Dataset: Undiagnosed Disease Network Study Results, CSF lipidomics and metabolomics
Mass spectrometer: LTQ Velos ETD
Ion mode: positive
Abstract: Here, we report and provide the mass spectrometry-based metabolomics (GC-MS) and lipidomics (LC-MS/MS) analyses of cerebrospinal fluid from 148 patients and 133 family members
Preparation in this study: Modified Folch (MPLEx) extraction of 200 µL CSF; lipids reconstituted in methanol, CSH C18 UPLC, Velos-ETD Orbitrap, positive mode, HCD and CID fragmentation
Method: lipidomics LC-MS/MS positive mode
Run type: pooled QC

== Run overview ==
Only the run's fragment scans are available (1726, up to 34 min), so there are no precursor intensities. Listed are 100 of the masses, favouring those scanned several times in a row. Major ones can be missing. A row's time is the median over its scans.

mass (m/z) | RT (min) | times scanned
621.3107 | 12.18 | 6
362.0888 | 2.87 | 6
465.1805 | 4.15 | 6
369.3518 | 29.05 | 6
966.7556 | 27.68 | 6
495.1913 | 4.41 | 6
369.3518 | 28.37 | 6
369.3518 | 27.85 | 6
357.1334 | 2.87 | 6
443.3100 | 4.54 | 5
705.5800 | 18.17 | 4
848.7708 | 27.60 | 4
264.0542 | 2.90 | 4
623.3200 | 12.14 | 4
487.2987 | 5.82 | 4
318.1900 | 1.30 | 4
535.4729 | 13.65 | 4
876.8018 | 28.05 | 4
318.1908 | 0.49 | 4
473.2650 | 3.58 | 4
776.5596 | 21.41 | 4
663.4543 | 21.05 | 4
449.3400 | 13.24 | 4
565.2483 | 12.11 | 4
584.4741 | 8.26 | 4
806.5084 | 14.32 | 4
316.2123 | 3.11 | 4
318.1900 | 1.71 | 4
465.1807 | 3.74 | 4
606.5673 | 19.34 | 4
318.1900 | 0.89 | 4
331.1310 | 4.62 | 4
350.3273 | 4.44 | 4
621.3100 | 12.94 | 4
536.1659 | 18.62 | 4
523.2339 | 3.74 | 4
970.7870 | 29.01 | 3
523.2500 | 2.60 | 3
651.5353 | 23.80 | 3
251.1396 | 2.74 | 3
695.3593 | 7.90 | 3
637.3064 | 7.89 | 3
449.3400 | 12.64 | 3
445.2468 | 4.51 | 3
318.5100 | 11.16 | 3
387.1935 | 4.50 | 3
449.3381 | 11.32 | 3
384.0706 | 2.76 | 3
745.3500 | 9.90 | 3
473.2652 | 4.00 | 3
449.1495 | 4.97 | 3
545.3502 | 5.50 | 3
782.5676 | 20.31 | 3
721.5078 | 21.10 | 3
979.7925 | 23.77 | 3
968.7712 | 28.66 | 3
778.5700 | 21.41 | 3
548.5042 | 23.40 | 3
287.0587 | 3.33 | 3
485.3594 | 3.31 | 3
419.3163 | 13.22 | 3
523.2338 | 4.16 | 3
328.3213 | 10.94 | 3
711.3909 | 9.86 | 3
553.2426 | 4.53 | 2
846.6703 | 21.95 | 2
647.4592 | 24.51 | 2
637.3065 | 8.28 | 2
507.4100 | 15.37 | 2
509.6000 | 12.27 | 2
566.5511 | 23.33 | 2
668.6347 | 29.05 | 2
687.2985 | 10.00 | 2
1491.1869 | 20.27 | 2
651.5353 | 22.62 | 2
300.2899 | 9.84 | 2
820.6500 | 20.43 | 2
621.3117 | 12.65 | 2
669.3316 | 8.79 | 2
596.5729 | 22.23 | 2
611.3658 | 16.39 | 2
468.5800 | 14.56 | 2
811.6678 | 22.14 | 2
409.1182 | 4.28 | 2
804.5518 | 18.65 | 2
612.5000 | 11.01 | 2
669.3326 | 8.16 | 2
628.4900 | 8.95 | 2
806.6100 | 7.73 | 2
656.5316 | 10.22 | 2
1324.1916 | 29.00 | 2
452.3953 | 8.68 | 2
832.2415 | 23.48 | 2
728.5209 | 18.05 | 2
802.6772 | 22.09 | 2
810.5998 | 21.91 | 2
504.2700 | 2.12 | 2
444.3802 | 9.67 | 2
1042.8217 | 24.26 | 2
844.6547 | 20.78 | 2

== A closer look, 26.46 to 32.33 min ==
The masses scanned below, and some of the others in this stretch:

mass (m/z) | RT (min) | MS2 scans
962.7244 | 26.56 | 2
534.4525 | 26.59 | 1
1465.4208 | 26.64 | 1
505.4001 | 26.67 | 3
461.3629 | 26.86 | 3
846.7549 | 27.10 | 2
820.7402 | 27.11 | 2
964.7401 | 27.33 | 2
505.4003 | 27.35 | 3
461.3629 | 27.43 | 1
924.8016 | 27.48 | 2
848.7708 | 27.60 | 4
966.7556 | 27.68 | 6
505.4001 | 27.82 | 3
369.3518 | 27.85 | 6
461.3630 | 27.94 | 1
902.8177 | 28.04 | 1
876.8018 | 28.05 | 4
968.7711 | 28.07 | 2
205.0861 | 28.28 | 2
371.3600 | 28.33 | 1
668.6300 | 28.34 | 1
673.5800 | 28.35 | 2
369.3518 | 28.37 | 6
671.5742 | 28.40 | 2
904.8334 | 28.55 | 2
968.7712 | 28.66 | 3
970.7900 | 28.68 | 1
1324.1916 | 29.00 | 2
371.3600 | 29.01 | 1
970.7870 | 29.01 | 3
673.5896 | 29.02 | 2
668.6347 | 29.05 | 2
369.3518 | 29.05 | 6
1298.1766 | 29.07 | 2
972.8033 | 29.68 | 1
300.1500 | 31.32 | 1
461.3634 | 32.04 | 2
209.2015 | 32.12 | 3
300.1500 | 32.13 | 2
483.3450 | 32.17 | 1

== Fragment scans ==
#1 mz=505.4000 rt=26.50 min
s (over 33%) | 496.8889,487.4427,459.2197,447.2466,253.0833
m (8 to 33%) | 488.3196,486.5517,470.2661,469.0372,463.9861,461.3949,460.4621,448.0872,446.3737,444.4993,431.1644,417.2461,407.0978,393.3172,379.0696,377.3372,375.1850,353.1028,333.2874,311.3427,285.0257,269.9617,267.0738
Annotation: Tentative composition C30H53N2O4+. A better scan would help confirm this.

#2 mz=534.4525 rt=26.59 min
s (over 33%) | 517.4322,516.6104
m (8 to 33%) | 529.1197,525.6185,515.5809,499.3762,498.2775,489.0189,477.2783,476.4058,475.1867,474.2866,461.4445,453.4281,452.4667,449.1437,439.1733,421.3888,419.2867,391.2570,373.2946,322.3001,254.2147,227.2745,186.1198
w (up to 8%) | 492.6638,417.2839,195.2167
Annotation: Tentative composition C33H60NO4+.

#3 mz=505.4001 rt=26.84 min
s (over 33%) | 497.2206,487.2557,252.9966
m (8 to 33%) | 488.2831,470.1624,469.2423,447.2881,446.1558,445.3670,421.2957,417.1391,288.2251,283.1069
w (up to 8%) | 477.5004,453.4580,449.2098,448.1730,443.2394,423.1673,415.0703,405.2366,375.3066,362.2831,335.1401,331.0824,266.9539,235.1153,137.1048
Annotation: Tentative composition C30H53N2O4+. A better scan would help confirm this. Some main peaks are unassigned, so the spectrum may be mixed.

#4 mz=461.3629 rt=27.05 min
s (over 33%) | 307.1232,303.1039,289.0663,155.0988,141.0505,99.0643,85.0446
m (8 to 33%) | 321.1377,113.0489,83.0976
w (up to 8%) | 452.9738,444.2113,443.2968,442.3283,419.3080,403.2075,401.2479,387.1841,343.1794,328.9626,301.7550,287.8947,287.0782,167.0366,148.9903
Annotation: Tentative composition C29H49O4+. A better scan would help confirm this. Some main peaks are unassigned, so the spectrum may be mixed.

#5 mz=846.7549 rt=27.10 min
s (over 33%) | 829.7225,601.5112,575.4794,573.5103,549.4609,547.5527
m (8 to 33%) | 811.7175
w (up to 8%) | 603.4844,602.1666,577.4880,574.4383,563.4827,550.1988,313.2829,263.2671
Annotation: Composition C53H100NO6+; not identified further.

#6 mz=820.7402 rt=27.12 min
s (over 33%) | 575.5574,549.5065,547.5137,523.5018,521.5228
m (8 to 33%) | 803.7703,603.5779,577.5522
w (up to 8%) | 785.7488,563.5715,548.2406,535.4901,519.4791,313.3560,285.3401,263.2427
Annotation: Tentative composition C51H98NO6+.

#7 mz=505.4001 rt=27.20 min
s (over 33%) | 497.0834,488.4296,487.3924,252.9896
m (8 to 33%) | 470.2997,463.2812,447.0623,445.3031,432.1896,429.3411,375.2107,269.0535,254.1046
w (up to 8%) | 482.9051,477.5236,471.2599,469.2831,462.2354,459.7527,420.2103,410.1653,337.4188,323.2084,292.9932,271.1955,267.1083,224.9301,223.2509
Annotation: Tentative composition C30H53N2O4+. A better scan would help confirm this.

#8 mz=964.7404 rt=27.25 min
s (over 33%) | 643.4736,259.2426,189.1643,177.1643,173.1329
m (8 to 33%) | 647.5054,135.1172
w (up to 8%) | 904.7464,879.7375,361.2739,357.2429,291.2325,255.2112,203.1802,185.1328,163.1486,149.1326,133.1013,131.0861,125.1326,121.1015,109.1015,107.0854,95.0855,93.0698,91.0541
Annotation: Tentative composition C63H98NO6+. Estimated probability 0.51.
Annotated peaks:
- 135.1172 = C10H15+
- 163.1486 = C12H19+
- 173.1329 = C13H17+
- 177.1643 = C13H21+
- 189.1643 = C14H21+
- 255.2112 = C19H27+
- 259.2426 = C19H31+
- 643.4736 = C43H63O4+
- 647.5054 = C43H67O4+

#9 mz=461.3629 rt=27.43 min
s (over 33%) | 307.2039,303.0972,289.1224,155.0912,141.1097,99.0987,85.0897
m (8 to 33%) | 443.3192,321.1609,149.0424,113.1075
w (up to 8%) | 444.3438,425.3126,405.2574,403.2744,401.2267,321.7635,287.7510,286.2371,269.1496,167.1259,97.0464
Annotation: Composition C29H49O4+; not identified further. A better scan would help confirm this. Some main peaks are unassigned, so the spectrum may be mixed.

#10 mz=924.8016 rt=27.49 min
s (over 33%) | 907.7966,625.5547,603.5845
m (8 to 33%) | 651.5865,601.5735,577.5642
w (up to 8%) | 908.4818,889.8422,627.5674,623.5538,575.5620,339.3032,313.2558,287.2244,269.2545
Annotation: Composition C59H106NO6+; not identified further. A better scan would help confirm this.

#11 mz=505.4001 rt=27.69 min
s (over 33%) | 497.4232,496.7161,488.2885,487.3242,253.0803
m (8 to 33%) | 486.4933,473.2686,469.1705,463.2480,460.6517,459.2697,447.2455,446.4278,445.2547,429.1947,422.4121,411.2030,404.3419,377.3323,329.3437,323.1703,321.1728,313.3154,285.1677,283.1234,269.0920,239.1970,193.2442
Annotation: Tentative composition C30H53N2O4+. A better scan would help confirm this. Some main peaks are unassigned, so the spectrum may be mixed.

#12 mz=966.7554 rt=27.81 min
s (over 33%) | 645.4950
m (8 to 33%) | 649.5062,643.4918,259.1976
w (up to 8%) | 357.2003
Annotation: Tentative composition C63H100NO6+.

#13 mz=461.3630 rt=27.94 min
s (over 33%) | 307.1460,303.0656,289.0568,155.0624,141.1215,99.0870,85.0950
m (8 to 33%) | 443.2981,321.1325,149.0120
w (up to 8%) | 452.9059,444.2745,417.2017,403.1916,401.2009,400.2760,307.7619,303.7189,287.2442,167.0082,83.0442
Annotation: Tentative composition C29H49O4+. Another ion of the same compound would help confirm this. Some main peaks are unassigned, so the spectrum may be mixed.

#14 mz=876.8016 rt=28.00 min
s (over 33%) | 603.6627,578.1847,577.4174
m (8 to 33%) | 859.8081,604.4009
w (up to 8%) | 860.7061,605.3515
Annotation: Tentative composition C55H106NO6+. Some main peaks are unassigned, so the spectrum may be mixed.

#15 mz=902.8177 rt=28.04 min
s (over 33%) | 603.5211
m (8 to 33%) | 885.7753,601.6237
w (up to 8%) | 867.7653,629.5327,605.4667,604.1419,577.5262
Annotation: Composition C57H108NO6+; not identified further. A better scan would help confirm this.

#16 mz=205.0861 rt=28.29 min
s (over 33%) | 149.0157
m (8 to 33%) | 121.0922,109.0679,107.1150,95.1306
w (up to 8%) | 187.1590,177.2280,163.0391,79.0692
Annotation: Composition C12H13O3+; not identified further. A better scan would help confirm this. Some main peaks are unassigned, so the spectrum may be mixed.

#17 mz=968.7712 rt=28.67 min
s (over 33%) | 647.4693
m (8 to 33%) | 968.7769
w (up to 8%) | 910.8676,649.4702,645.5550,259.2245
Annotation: Ion C63H102NO6+, likely [M+NH4]+ of C63H98O6; structure open. Estimated probability 0.81. Likely class: Glycerolipids.
Annotated peaks:
- 647.4693 = C42H63O5+
- 968.7769 = C63H102NO6+ precursor

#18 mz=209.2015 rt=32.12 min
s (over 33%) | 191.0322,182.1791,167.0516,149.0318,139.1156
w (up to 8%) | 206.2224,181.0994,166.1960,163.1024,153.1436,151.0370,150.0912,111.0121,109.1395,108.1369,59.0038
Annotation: Tentative composition C13H25N2+. A better scan would help confirm this. Some main peaks are unassigned, so the spectrum may be mixed.

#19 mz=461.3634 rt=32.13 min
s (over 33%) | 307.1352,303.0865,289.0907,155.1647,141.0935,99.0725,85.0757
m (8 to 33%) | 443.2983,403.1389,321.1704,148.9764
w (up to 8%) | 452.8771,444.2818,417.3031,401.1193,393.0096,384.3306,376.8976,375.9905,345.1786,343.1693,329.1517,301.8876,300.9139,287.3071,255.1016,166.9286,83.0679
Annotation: Tentative composition C29H49O4+. Another ion of the same compound would help confirm this. Some main peaks are unassigned, so the spectrum may be mixed.

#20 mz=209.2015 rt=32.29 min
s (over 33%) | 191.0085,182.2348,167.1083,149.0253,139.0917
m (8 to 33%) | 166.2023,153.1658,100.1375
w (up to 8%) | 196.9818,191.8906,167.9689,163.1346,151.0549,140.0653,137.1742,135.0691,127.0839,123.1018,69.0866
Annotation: Tentative composition C13H25N2+. A better scan would help confirm this. Some main peaks are unassigned, so the spectrum may be mixed.

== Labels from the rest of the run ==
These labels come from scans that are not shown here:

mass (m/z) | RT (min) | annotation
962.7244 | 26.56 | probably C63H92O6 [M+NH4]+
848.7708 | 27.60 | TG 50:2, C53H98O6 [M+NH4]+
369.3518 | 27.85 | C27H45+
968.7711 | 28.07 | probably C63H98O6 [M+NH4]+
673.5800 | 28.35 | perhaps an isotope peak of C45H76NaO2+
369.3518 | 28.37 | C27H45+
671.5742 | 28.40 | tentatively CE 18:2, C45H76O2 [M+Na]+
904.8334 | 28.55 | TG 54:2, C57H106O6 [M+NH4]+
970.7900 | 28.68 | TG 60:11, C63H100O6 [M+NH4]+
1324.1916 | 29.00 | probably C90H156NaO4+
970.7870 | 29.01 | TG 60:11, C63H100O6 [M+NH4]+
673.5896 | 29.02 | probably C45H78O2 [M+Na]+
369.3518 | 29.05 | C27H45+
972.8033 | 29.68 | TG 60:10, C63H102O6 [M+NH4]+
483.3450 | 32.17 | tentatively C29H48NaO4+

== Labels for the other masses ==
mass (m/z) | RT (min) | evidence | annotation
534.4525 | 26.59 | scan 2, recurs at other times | tentatively C33H60NO4+ (perhaps background, or a peak's tail)
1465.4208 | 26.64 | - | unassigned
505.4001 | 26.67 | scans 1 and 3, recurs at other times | tentatively C30H53N2O4+ (perhaps background, or a peak's tail)
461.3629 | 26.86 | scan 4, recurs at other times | tentatively C29H49O4+ (the spectrum may be mixed) (perhaps background, or a peak's tail)
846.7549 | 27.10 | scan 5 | probably C53H100NO6+
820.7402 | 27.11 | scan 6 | tentatively C51H98NO6+
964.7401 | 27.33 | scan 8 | tentatively C63H98NO6+
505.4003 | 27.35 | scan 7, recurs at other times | tentatively C30H53N2O4+ (perhaps background, or a peak's tail)
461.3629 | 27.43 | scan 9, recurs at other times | probably C29H49O4+ (the spectrum may be mixed) (perhaps background, or a peak's tail)
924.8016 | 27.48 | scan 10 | probably C59H106NO6+
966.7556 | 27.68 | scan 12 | tentatively C63H100NO6+
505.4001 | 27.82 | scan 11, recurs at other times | tentatively C30H53N2O4+ (the spectrum may be mixed) (perhaps background, or a peak's tail)
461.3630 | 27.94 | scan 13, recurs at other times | tentatively C29H49O4+ (the spectrum may be mixed) (perhaps background, or a peak's tail)
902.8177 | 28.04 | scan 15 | probably C57H108NO6+
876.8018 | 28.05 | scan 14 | tentatively C55H106NO6+ (the spectrum may be mixed)
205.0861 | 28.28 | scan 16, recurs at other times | probably C12H13O3+ (the spectrum may be mixed) (perhaps background, or a peak's tail)
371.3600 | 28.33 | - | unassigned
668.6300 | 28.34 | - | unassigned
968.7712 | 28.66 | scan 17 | probably C63H98O6 [M+NH4]+
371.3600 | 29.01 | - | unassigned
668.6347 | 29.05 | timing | probably [M+NH4]+ of the molecule that gives 673.5896 (C45H78O2)
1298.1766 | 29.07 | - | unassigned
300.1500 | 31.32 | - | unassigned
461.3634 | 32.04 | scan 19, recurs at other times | tentatively C29H49O4+ (the spectrum may be mixed) (perhaps background, or a peak's tail)
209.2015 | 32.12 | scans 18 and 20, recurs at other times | tentatively C13H25N2+ (the spectrum may be mixed) (perhaps background, or a peak's tail)
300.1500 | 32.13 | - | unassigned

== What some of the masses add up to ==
- At 29.02 min, 2 masses probably come from one molecule, C45H78O2: 673.5896 [M+Na]+ and 668.6347 [M+NH4]+.